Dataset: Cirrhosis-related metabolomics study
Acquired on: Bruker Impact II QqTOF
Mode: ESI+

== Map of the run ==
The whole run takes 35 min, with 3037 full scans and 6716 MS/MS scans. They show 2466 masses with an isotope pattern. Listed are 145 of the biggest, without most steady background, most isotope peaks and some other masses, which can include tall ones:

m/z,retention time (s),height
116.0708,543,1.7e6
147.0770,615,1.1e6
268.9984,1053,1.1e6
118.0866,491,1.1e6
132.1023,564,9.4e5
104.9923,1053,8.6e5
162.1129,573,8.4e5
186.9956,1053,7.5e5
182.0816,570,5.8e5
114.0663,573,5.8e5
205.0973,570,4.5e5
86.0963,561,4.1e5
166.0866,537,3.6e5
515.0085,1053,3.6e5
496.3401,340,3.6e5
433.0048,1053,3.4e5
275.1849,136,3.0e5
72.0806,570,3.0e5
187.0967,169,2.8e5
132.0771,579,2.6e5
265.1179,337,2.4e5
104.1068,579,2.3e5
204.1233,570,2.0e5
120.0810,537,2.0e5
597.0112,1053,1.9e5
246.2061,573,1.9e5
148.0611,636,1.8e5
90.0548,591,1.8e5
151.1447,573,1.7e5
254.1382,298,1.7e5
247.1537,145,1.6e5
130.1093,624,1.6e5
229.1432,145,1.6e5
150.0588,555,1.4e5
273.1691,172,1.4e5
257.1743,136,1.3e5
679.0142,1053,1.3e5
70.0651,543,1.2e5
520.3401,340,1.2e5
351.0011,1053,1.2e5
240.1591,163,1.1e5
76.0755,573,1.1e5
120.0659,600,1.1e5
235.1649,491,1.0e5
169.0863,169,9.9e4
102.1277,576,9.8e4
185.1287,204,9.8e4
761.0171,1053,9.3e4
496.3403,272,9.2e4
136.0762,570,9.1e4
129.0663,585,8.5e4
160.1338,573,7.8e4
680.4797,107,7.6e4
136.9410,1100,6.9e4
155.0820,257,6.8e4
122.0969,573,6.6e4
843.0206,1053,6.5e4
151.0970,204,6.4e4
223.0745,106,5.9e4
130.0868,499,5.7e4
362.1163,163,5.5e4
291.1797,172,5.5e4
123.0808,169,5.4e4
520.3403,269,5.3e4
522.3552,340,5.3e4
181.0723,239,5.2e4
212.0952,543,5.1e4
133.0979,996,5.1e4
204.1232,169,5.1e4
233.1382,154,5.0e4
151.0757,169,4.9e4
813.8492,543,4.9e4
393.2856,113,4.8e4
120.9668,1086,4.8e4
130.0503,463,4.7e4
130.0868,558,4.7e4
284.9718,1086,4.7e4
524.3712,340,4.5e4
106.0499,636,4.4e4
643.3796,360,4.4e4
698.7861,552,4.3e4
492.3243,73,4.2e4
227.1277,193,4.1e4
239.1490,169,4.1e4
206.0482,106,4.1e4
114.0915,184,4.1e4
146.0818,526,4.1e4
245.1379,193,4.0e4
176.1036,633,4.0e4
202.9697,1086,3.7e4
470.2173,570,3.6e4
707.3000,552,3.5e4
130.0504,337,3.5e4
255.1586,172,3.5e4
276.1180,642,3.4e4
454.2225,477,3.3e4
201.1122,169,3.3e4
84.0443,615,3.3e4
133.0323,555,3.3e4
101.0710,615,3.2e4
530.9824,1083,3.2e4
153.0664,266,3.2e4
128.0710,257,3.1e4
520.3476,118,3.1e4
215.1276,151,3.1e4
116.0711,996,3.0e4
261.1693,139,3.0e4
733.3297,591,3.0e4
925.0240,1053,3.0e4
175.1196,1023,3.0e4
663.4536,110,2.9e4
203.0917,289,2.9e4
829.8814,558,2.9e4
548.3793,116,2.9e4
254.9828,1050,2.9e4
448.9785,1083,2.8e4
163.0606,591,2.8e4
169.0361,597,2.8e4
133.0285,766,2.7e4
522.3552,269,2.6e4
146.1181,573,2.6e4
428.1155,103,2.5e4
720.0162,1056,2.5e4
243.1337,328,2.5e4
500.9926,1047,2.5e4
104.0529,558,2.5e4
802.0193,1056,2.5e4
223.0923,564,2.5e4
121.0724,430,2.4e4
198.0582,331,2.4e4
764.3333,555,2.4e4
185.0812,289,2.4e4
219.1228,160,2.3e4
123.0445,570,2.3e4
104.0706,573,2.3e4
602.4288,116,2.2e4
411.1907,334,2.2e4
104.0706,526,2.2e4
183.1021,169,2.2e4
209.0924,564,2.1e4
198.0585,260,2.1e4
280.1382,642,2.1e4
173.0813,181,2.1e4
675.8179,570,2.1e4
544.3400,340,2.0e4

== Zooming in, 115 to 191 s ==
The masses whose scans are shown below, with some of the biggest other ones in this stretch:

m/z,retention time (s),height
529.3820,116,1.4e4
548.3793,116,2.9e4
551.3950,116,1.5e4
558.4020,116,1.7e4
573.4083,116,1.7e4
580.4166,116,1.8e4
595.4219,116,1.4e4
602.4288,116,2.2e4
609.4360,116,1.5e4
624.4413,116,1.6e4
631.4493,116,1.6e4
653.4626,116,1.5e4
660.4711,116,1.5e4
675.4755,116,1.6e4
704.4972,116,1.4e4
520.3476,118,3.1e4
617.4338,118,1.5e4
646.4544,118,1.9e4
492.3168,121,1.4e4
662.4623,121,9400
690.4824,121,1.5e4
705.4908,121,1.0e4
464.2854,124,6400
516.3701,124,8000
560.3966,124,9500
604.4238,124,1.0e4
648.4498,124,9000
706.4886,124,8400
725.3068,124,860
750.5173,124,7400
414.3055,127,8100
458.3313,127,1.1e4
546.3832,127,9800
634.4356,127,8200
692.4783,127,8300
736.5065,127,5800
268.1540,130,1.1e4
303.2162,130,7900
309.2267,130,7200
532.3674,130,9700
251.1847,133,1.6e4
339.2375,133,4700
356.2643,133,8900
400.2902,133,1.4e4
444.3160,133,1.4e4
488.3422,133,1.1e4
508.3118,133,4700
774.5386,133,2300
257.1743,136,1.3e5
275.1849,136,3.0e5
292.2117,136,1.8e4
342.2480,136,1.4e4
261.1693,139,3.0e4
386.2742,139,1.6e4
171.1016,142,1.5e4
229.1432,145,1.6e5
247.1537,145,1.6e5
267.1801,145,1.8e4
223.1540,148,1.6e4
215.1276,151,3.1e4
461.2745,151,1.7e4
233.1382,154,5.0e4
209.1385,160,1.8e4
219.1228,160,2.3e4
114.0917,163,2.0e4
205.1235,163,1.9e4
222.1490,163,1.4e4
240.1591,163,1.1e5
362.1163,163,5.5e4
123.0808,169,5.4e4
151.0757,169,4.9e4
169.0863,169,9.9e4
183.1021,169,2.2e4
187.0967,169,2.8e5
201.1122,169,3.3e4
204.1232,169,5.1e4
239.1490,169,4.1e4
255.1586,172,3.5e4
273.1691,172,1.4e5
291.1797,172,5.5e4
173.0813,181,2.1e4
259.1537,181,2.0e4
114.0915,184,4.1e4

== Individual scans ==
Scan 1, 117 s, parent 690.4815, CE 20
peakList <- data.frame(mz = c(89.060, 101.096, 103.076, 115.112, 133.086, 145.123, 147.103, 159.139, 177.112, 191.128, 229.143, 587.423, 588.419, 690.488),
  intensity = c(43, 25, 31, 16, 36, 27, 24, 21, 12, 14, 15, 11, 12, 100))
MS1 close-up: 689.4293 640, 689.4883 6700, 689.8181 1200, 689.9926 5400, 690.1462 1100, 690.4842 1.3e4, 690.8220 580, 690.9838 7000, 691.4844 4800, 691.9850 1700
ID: Reads as multiply charged ion. This ion alone may not settle the call. Estimated probability 0.90. The spectrum may be mixed.

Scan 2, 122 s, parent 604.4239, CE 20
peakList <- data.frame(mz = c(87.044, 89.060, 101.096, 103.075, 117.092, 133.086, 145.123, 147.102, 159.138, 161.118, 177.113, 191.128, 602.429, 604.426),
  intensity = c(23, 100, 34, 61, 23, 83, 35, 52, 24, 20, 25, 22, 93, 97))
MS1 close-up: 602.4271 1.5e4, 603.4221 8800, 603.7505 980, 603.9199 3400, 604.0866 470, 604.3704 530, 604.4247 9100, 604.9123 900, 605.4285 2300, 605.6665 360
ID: Ion C28H62NO12+, likely [M+NH4]+ of C28H58O12; structure open. Estimated probability 0.88. Likely class: Organooxygen compounds. This scan alone may not settle the call.
Assigned peaks:
  87.044: C4H7O2+
  89.060: C4H9O2+
  101.096: C6H13O+
  103.075: C5H11O2+
  117.092: C6H13O2+
  133.086: C6H13O3+
  145.123: C8H17O2+
  147.102: C7H15O3+
  159.138: C9H19O2+
  161.118: C8H17O3+
  177.113: C8H17O4+
  191.128: C9H19O4+
  604.426: C28H62NO12+ precursor

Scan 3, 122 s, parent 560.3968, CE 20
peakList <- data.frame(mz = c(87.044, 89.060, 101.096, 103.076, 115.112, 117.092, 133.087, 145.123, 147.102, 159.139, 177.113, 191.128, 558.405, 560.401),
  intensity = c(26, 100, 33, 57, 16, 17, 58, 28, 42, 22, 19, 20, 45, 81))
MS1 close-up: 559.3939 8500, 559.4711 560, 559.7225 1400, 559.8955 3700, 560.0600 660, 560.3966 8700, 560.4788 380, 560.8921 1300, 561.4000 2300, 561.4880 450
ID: Ion C26H58NO11+, likely [M+NH4]+ of C26H54O11; structure open. Estimated probability 0.92. Likely class: Organooxygen compounds. This scan alone may not settle the call.
Assigned peaks:
  87.044: C4H7O2+
  89.060: C4H9O2+
  101.096: C6H13O+
  103.076: C5H11O2+
  115.112: C7H15O+
  117.092: C6H13O2+
  133.087: C6H13O3+
  145.123: C8H17O2+
  147.102: C7H15O3+
  159.139: C9H19O2+
  177.113: C8H17O4+
  191.128: C9H19O4+
  560.401: C26H58NO11+ precursor

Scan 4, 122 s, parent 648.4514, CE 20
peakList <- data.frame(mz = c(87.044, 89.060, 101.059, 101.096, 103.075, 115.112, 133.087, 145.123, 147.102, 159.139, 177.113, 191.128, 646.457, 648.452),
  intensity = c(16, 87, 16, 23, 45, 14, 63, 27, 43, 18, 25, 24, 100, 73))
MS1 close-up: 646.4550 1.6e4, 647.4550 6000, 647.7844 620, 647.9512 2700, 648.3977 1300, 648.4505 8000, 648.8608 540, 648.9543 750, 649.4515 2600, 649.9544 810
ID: Low-mass fragments fit 89.060 C4H9O2+, 87.044 C4H7O2+. Possible markers: 89.060 (polyethylene glycol unit). Formula: undetermined. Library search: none.

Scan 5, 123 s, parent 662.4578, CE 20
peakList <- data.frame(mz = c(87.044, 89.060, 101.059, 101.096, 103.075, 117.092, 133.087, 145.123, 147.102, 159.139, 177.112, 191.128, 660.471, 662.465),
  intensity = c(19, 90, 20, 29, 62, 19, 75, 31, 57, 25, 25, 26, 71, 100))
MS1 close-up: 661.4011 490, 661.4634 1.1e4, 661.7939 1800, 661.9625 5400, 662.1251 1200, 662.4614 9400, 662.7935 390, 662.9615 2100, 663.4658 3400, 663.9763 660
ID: Low-mass fragments fit 89.060 C4H9O2+, 87.044 C4H7O2+. Possible markers: 89.060 (polyethylene glycol unit). Formula: undetermined. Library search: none. The spectrum may be mixed.

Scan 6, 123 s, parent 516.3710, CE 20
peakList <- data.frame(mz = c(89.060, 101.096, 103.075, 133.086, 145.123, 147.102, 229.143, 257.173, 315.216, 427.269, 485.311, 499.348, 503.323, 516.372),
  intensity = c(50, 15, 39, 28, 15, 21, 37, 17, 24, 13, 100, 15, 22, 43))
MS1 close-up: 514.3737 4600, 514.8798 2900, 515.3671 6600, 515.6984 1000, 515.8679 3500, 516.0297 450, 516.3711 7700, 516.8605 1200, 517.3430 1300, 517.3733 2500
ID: Precursor loses NH3 to 499.348. Low-mass fragments fit 89.060 C4H9O2+. Possible markers: 89.060 (polyethylene glycol unit). Formula: undetermined. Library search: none.

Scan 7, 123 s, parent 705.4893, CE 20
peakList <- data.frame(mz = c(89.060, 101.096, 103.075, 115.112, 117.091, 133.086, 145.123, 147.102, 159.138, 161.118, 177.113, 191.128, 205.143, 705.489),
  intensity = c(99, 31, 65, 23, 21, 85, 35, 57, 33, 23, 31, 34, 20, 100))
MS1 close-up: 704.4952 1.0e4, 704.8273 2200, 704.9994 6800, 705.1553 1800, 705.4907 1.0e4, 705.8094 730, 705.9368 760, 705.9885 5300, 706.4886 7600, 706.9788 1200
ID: Low-mass fragments fit 89.060 C4H9O2+. Possible markers: 89.060 (polyethylene glycol unit). Candidate ion formulas, none certain: C41H69O9+ 0.09. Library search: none. The spectrum may be mixed.

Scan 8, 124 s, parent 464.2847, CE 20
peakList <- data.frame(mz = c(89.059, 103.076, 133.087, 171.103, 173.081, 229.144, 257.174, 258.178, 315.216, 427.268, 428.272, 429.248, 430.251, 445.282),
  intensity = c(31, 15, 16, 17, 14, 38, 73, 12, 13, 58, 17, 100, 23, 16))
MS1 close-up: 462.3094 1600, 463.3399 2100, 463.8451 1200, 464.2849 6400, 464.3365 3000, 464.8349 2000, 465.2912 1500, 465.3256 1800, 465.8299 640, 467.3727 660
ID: Tentative composition C22H42NO9+. This spectrum alone may not be enough to confirm it. Estimated probability 0.55.
Assigned peaks:
  89.059: C4H9O2+
  103.076: C5H11O2+
  133.087: C6H13O3+
  171.103: C9H15O3+
  173.081: C8H13O4+
  229.144: C12H21O4+
  257.174: C14H25O4+
  315.216: C17H31O5+
  429.248: C22H37O8+

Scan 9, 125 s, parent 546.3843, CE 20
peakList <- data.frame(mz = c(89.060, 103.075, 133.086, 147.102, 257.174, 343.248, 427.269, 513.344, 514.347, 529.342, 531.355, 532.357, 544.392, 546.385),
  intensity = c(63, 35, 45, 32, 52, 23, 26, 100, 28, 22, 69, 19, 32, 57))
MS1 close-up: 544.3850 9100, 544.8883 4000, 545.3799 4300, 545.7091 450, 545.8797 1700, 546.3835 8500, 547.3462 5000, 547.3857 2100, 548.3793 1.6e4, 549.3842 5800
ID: Ion C25H56NO11+, likely [M+NH4]+ of C25H52O11; structure open. Estimated probability 0.86. Likely class: Organooxygen compounds. This scan alone may not settle the call.
Assigned peaks:
  89.060: C4H9O2+
  103.075: C5H11O2+
  133.086: C6H13O3+
  147.102: C7H15O3+
  257.174: C14H25O4+
  546.385: C25H56NO11+ precursor

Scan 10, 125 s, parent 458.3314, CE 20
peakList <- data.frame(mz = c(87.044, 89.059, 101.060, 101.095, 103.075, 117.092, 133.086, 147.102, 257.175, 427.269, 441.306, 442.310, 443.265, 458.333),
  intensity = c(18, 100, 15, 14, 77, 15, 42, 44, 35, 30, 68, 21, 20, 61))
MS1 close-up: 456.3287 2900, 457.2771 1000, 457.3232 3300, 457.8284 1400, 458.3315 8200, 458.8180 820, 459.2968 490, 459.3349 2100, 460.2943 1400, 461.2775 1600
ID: Tentative composition C21H48NO9+. Estimated probability 0.69. Likely class: Organooxygen compounds.
Assigned peaks:
  87.044: C4H7O2+
  89.059: C4H9O2+
  101.060: C5H9O2+
  101.095: C6H13O+
  103.075: C5H11O2+
  117.092: C6H13O2+
  133.086: C6H13O3+
  147.102: C7H15O3+
  441.306: C21H45O9+
  458.333: C21H48NO9+ precursor
Candidates for C21H44O9 [M+NH4]+, with the chance of each:
  CCCCOCCOCCOCCOCCOCCOCCOCCOCCOC: 18%
  other: 82%

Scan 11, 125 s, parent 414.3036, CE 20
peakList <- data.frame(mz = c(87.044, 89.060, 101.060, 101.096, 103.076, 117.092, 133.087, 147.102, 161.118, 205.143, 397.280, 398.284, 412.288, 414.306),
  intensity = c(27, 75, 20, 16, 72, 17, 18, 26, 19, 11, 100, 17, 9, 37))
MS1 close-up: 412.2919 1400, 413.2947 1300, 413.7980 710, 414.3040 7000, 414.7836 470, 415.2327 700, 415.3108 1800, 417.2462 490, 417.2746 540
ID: Ion C19H44NO8+, likely [M+NH4]+ of C19H40O8; structure open. Estimated probability 0.84.
Assigned peaks:
  87.044: C4H7O2+
  89.060: C4H9O2+
  101.060: C5H9O2+
  101.096: C6H13O+
  103.076: C5H11O2+
  117.092: C6H13O2+
  133.087: C6H13O3+
  147.102: C7H15O3+
  161.118: C8H17O3+
  205.143: C10H21O4+
  397.280: C19H41O8+
  414.306: C19H44NO8+ precursor

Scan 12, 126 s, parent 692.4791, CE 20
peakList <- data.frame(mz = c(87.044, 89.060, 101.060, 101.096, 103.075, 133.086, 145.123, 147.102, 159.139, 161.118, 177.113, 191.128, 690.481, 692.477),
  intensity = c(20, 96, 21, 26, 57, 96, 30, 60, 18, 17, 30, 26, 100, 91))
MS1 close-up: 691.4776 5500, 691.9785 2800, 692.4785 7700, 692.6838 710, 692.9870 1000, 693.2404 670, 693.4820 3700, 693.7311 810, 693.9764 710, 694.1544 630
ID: Ion C32H70NO14+, likely [M+NH4]+ of C32H66O14; structure open. Estimated probability 0.76. Likely class: Organooxygen compounds. This scan alone may not settle the call.
Assigned peaks:
  87.044: C4H7O2+
  89.060: C4H9O2+
  101.060: C5H9O2+
  101.096: C6H13O+
  103.075: C5H11O2+
  133.086: C6H13O3+
  145.123: C8H17O2+
  147.102: C7H15O3+
  159.139: C9H19O2+
  161.118: C8H17O3+
  177.113: C8H17O4+
  191.128: C9H19O4+
  692.477: C32H70NO14+ precursor

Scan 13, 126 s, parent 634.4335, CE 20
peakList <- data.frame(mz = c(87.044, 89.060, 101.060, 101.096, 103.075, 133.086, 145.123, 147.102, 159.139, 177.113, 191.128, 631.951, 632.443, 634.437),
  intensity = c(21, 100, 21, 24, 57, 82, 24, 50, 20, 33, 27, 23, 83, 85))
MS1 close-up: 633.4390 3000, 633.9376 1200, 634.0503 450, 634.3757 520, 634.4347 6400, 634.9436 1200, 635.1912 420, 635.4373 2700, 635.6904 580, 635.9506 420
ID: Ion C29H64NO13+, likely [M+NH4]+ of C29H60O13; structure open. Estimated probability 0.88. Likely class: Organooxygen compounds. This scan alone may not settle the call.
Assigned peaks:
  87.044: C4H7O2+
  89.060: C4H9O2+
  101.060: C5H9O2+
  101.096: C6H13O+
  103.075: C5H11O2+
  133.086: C6H13O3+
  145.123: C8H17O2+
  147.102: C7H15O3+
  159.139: C9H19O2+
  177.113: C8H17O4+
  191.128: C9H19O4+
  634.437: C29H64NO13+ precursor

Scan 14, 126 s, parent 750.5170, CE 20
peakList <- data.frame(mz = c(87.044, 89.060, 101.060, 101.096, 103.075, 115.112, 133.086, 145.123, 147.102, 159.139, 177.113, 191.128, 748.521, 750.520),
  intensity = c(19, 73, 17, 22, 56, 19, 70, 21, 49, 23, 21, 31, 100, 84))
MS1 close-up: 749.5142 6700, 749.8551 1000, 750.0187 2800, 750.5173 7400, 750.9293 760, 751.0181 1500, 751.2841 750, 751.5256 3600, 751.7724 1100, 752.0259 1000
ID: Low-mass fragments fit 89.060 C4H9O2+, 87.044 C4H7O2+. Possible markers: 89.060 (polyethylene glycol unit). Formula: undetermined. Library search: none. The spectrum may be mixed.

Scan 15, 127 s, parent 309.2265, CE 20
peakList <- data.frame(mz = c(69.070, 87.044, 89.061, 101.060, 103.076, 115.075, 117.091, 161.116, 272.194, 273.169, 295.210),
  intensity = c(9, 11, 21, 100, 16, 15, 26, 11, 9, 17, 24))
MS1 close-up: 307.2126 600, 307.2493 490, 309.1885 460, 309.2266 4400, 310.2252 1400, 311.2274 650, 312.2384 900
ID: Tentative composition C15H33O6+. Estimated probability 0.66.
Assigned peaks:
  69.070: C5H9+
  87.044: C4H7O2+
  89.061: C4H9O2+
  101.060: C5H9O2+
  103.076: C5H11O2+
  115.075: C6H11O2+
  117.091: C6H13O2+
  161.116: C8H17O3+
  295.210: C14H31O6+
Candidates for C15H32O6 [M+H]+, with the chance of each:
  1,2,3-Tris((1-ethoxy)ethoxy)propane, CCOC(C)OCC(COC(C)OCC)OC(C)OCC: 7%
  CCCOCCOCCOCCOCCOCCOCC: 5%
  CCOCCOCCOCCCOCCOCCOCC (in silico): 3%
  other: 85%

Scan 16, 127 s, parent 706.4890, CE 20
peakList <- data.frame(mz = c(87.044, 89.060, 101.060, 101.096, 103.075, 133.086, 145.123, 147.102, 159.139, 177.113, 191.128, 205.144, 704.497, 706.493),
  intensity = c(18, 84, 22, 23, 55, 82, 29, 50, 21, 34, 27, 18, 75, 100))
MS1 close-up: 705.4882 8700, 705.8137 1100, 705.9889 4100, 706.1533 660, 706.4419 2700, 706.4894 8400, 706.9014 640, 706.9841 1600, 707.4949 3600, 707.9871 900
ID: Tentative composition C33H72NO14+. Estimated probability 0.69. The spectrum may be mixed.
Assigned peaks:
  87.044: C4H7O2+
  89.060: C4H9O2+
  101.060: C5H9O2+
  101.096: C6H13O+
  103.075: C5H11O2+
  133.086: C6H13O3+
  145.123: C8H17O2+
  147.102: C7H15O3+
  159.139: C9H19O2+
  177.113: C8H17O4+
  191.128: C9H19O4+
  205.144: C10H21O4+
  706.493: C33H72NO14+ precursor

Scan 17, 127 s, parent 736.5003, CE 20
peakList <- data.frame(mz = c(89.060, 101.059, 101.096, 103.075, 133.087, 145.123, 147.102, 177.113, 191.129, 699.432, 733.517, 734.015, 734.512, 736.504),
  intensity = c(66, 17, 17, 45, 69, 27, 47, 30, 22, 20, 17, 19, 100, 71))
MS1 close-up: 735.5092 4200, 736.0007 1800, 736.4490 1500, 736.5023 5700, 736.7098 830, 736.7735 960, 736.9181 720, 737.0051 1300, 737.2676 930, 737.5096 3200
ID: Low-mass fragments fit 89.060 C4H9O2+. Possible markers: 89.060 (polyethylene glycol unit). Formula: undetermined. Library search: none. The spectrum may be mixed.

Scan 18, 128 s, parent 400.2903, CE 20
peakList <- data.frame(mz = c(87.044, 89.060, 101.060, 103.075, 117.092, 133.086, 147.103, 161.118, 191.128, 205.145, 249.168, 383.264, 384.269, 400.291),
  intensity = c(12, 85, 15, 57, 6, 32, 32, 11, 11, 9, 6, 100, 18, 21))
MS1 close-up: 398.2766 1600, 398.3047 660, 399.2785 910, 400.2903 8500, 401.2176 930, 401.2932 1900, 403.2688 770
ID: Ion C18H42NO8+, likely [M+NH4]+ of C18H38O8; structure open. Estimated probability 0.83. Likely class: Organooxygen compounds.
Assigned peaks:
  87.044: C4H7O2+
  89.060: C4H9O2+
  101.060: C5H9O2+
  103.075: C5H11O2+
  117.092: C6H13O2+
  133.086: C6H13O3+
  147.103: C7H15O3+
  161.118: C8H17O3+
  191.128: C9H19O4+
  205.145: C10H21O4+
  383.264: C18H39O8+
  400.291: C18H42NO8+ precursor

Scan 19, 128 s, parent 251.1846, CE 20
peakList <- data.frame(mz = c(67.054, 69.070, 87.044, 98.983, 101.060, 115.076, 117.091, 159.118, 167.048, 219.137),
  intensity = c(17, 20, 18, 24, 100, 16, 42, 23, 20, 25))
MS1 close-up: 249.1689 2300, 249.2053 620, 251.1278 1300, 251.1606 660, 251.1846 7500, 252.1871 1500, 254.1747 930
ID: Low-mass fragments fit 69.070 C5H9+. Candidate ion formulas, none certain: C12H27O5+ 0.24. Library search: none.

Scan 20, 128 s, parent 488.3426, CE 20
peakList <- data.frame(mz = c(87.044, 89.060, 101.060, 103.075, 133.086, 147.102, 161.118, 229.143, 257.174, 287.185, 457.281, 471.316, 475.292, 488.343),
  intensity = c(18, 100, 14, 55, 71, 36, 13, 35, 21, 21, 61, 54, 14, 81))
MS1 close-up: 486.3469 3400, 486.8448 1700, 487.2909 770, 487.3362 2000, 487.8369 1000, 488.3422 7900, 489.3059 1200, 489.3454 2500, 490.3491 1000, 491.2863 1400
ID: Tentative composition C22H50NO10+. Estimated probability 0.69. Likely class: Organooxygen compounds.
Assigned peaks:
  87.044: C4H7O2+
  89.060: C4H9O2+
  101.060: C5H9O2+
  103.075: C5H11O2+
  133.086: C6H13O3+
  147.102: C7H15O3+
  161.118: C8H17O3+
  229.143: C12H21O4+
  257.174: C14H25O4+
  471.316: C22H47O10+
  488.343: C22H50NO10+ precursor
Candidates for C22H46O10 [M+NH4]+, with the chance of each:
  CCCOCCOCCOCCOCCOCCOCCOCCOCCOCCOC: 26%
  CCCCOCCOCCOCCOCCOCCOCCOCCOCCOCCO: 10%
  COCCOCCOCCOCCOCCOCCOCCOCCOCCOC(C)C: 8%
  other: 56%

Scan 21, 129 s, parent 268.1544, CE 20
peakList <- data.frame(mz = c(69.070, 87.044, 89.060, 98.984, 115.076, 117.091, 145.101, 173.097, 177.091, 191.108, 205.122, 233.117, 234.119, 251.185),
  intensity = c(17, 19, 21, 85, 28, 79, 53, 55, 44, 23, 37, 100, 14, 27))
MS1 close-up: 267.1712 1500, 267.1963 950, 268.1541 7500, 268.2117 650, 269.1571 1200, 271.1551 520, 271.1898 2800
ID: Tentative composition C14H22NO4+. Estimated probability 0.56.
Assigned peaks:
  69.070: C5H9+
  87.044: C4H7O2+
  115.076: C6H11O2+
  117.091: C6H13O2+
  145.101: C11H13+
  173.097: C12H13O+
  177.091: C11H13O2+
  191.108: C12H15O2+
  205.122: C13H17O2+
  233.117: C14H17O3+

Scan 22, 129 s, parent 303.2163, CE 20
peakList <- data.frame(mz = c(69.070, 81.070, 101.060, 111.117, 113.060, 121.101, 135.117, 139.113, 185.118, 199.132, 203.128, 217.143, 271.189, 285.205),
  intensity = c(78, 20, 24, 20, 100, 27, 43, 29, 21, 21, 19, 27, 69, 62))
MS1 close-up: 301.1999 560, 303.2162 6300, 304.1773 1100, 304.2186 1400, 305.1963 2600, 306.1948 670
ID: Ion C16H31O5+, likely [M+H]+ of C16H30O5; structure open. Estimated probability 0.83.
Assigned peaks:
  69.070: C5H9+
  81.070: C6H9+
  101.060: C5H9O2+
  111.117: C8H15+
  113.060: C6H9O2+
  121.101: C9H13+
  135.117: C10H15+
  139.113: C9H15O+
  185.118: C10H17O3+
  199.132: C11H19O3+
  203.128: C10H19O4+
  217.143: C11H21O4+
  271.189: C15H27O4+
  285.205: C16H29O4+
Candidates for C16H30O5 [M+H]+, with the chance of each:
  CC(C)(CO)COC(=O)CCCCCCCCCC(=O)O (in silico): 19%
  other: 81%

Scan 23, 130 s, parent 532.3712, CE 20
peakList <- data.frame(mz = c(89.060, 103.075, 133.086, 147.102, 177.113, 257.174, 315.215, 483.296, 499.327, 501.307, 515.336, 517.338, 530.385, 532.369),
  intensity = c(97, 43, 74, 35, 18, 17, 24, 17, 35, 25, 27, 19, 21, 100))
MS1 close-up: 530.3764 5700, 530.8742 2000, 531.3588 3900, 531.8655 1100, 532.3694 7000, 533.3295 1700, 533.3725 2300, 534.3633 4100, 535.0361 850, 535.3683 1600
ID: Ion C24H54NO11+, likely [M+NH4]+ of C24H50O11; structure open. Estimated probability 0.90. Likely class: Organooxygen compounds. This scan alone may not settle the call.
Assigned peaks:
  89.060: C4H9O2+
  103.075: C5H11O2+
  133.086: C6H13O3+
  147.102: C7H15O3+
  177.113: C8H17O4+
  257.174: C14H25O4+
  532.369: C24H54NO11+ precursor
Candidates for C24H50O11 [M+NH4]+, with the chance of each:
  COCCOCCOCCOCCOCCOCCOCCOCCOCCOCCOC(C)C: 10%
  other: 90%

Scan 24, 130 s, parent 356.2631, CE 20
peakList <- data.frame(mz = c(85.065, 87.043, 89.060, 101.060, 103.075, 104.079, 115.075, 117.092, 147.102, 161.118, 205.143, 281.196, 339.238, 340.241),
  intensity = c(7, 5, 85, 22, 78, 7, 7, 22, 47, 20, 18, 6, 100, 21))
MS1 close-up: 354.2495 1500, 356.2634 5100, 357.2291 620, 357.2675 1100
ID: Ion C16H38NO7+, likely [M+NH4]+ of C16H34O7; structure open. Estimated probability 0.91. Likely class: Organooxygen compounds. This scan alone may not settle the call.
Assigned peaks:
  85.065: C5H9O+
  87.043: C4H7O2+
  89.060: C4H9O2+
  101.060: C5H9O2+
  103.075: C5H11O2+
  115.075: C6H11O2+
  117.092: C6H13O2+
  147.102: C7H15O3+
  161.118: C8H17O3+
  281.196: C13H29O6+
  339.238: C16H35O7+
Candidates for C16H34O7 [M+NH4]+, with the chance of each:
  OCCCOCCCOCCCOCCCOCCOCCO (in silico): 7%
  CC(O)COC(C)COC(C)COC(C)COCCOCCO: 4%
  other: 89%

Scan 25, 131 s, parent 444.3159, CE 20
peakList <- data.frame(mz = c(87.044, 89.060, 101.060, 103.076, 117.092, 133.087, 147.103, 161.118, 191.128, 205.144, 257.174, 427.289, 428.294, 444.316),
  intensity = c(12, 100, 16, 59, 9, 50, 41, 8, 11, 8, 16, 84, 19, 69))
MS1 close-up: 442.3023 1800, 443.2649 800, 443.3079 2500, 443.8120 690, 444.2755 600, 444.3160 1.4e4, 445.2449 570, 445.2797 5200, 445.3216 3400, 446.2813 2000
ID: Ion C20H46NO9+, likely [M+NH4]+ of C20H42O9; structure open. Estimated probability 0.89. Likely class: Organooxygen compounds.
Assigned peaks:
  87.044: C4H7O2+
  89.060: C4H9O2+
  101.060: C5H9O2+
  103.076: C5H11O2+
  117.092: C6H13O2+
  133.087: C6H13O3+
  147.103: C7H15O3+
  161.118: C8H17O3+
  191.128: C9H19O4+
  205.144: C10H21O4+
  427.289: C20H43O9+
  444.316: C20H46NO9+ precursor

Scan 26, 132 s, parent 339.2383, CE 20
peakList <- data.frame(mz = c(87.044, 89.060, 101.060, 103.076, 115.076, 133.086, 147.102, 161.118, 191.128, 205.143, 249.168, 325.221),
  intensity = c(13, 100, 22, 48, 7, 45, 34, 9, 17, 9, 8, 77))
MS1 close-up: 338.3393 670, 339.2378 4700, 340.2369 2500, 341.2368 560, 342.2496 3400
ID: Comes out with scan 24, and together they fit one molecule, C16H34O7, as [M+NH4]+ there and [M+H]+ here. That would make the ion C16H35O7+.
Assigned peaks:
  87.044: C4H7O2+
  89.060: C4H9O2+
  101.060: C5H9O2+
  103.076: C5H11O2+
  115.076: C6H11O2+
  133.086: C6H13O3+
  147.102: C7H15O3+
  161.118: C8H17O3+
  191.128: C9H19O4+
  205.143: C10H21O4+
  249.168: C12H25O5+
  325.221: C15H33O7+

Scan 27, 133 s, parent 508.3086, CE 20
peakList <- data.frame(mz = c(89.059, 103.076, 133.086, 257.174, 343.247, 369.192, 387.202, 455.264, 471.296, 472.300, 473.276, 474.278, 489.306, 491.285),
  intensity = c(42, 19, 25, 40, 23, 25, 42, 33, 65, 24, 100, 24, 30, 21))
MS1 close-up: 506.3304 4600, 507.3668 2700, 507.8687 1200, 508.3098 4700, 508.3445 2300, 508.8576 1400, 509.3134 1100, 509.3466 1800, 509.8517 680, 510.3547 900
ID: Precursor loses H2O + NH3 to 473.276. Low-mass fragments fit 89.059 C4H9O2+. Possible markers: 89.059 (polyethylene glycol unit). Formula: undetermined. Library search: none. The spectrum may be mixed.

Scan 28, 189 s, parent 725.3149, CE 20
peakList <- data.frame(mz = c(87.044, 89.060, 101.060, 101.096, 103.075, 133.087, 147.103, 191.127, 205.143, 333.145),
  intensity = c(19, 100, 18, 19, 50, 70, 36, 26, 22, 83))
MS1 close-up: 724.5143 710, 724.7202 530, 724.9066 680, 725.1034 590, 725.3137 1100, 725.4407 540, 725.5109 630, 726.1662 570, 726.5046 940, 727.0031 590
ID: Low-mass fragments fit 89.060 C4H9O2+, 87.044 C4H7O2+. Possible markers: 89.060 (polyethylene glycol unit). Candidate ion formulas, none certain: C37H50NaO13+ 0.12. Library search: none. The spectrum may be mixed.

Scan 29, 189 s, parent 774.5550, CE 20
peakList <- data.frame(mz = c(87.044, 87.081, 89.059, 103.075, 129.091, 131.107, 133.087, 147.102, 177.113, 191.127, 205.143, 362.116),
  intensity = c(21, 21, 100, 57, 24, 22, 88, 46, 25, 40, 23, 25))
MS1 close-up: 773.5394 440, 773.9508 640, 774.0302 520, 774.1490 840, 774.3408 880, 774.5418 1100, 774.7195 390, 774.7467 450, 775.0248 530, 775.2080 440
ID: Low-mass fragments fit 89.059 C4H9O2+, 87.044 C4H7O2+. Possible markers: 89.059 (polyethylene glycol unit). Formula: undetermined. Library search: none.

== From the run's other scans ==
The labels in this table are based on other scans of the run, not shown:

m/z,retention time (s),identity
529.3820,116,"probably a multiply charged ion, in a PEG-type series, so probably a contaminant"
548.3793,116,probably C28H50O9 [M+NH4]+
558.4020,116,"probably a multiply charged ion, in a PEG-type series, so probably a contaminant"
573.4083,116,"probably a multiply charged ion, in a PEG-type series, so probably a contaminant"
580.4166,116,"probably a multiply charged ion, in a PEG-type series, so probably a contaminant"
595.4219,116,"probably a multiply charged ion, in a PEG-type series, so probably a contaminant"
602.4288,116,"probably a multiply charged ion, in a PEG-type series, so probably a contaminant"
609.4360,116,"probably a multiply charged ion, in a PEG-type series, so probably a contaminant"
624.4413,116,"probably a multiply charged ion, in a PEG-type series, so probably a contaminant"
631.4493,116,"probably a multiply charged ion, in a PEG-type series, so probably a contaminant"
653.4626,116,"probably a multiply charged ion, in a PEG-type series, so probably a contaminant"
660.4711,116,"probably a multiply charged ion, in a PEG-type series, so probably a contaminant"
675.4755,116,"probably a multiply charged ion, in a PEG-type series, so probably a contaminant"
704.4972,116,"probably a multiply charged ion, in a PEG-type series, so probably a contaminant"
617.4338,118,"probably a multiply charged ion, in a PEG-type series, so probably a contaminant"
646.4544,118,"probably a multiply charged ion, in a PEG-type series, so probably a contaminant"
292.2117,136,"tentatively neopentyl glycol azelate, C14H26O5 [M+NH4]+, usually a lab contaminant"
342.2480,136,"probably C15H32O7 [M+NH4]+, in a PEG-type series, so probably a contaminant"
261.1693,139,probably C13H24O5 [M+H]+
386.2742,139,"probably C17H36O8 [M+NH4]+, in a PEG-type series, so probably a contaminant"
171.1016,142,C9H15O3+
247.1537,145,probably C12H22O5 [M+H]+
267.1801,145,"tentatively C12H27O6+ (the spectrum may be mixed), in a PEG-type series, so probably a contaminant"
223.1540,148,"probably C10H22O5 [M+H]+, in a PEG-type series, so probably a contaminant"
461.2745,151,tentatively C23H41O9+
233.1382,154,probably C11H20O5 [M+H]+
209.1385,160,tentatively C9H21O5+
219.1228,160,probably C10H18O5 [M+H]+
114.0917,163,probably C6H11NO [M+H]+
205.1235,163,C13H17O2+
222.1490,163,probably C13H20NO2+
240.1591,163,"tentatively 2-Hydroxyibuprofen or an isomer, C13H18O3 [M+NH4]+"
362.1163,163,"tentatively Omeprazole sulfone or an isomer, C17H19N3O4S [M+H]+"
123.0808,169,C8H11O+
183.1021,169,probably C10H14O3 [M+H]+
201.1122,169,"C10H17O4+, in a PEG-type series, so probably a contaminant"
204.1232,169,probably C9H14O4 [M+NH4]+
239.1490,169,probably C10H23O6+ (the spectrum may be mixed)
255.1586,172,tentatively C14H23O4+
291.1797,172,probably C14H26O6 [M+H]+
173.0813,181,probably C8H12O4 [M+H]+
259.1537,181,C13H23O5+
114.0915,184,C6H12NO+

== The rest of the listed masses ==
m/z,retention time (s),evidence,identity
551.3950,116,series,"likely an ethoxylated polymer, in a series 44.026 Da apart in neutral mass"
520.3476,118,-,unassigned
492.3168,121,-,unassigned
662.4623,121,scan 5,unassigned
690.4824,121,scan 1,"probably a multiply charged ion, in a PEG-type series, so probably a contaminant"
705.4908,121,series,"likely an ethoxylated polymer, in a series 44.026 Da apart in neutral mass"
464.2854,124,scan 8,tentatively C22H42NO9+
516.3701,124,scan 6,unassigned
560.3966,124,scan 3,probably C26H54O11 [M+NH4]+
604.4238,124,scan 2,probably C28H58O12 [M+NH4]+
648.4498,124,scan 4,unassigned
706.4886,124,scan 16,tentatively C33H72NO14+ (the spectrum may be mixed)
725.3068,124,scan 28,unassigned
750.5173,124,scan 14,unassigned
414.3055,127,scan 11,"probably C19H40O8 [M+NH4]+, in a PEG-type series, so probably a contaminant"
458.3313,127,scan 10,"tentatively C21H48NO9+, in a PEG-type series, so probably a contaminant"
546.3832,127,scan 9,"probably C25H52O11 [M+NH4]+, in a PEG-type series, so probably a contaminant"
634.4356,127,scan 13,"probably C29H60O13 [M+NH4]+, in a PEG-type series, so probably a contaminant"
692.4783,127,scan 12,probably C32H66O14 [M+NH4]+
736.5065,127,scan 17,unassigned
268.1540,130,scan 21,tentatively C14H22NO4+
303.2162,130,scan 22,probably C16H30O5 [M+H]+
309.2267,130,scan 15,tentatively C15H33O6+
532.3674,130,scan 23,"probably C24H50O11 [M+NH4]+, in a PEG-type series, so probably a contaminant"
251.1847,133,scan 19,unassigned
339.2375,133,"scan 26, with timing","probably [M+H]+ of the molecule that gives 356.2643 (C16H34O7), in a PEG-type series, so probably a contaminant"
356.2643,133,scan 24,"probably C16H34O7 [M+NH4]+, in a PEG-type series, so probably a contaminant"
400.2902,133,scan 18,"probably C18H38O8 [M+NH4]+, in a PEG-type series, so probably a contaminant"
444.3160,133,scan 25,"probably C20H42O9 [M+NH4]+, in a PEG-type series, so probably a contaminant"
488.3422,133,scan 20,"tentatively C22H50NO10+, in a PEG-type series, so probably a contaminant"
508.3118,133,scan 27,unassigned
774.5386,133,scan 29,unassigned
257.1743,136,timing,"probably [M+H-H2O]+ of the molecule that gives 292.2117 (tentatively neopentyl glycol azelate), usually a lab contaminant"
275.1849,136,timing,"probably [M+H]+ of the molecule that gives 292.2117 (tentatively neopentyl glycol azelate), usually a lab contaminant"
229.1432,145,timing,probably [M+H-H2O]+ of the molecule that gives 247.1537 (C12H22O5)
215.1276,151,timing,probably [M+H-H2O]+ of the molecule that gives 233.1382 (C11H20O5)
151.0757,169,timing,probably [M+H-2H2O]+ of the molecule that gives 204.1232 (C9H14O4)
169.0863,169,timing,probably [M+H-H2O]+ of the molecule that gives 204.1232 (C9H14O4)
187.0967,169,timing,probably [M+H]+ of the molecule that gives 204.1232 (C9H14O4)
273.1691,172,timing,probably [M+H-H2O]+ of the molecule that gives 291.1797 (C14H26O6)

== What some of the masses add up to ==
- At 133 s, 2 masses probably come from one molecule, C16H34O7, in a PEG-type series, so probably a contaminant: 356.2643 [M+NH4]+ and 339.2375 [M+H]+.
- At 136 s, 3 masses probably come from one molecule, tentatively neopentyl glycol azelate (C14H26O5), usually a lab contaminant: 292.2117 [M+NH4]+, 275.1849 [M+H]+ and 257.1743 [M+H-H2O]+.
- At 145 s, 2 masses probably come from one molecule, C12H22O5: 247.1537 [M+H]+ and 229.1432 [M+H-H2O]+.
- At 154 s, 2 masses probably come from one molecule, C11H20O5: 233.1382 [M+H]+ and 215.1276 [M+H-H2O]+.
- At 169 s, 4 masses probably come from one molecule, C9H14O4: 204.1232 [M+NH4]+, 187.0967 [M+H]+, 169.0863 [M+H-H2O]+ and 151.0757 [M+H-2H2O]+.
- At 172 s, 2 masses probably come from one molecule, C14H26O6: 291.1797 [M+H]+ and 273.1691 [M+H-H2O]+.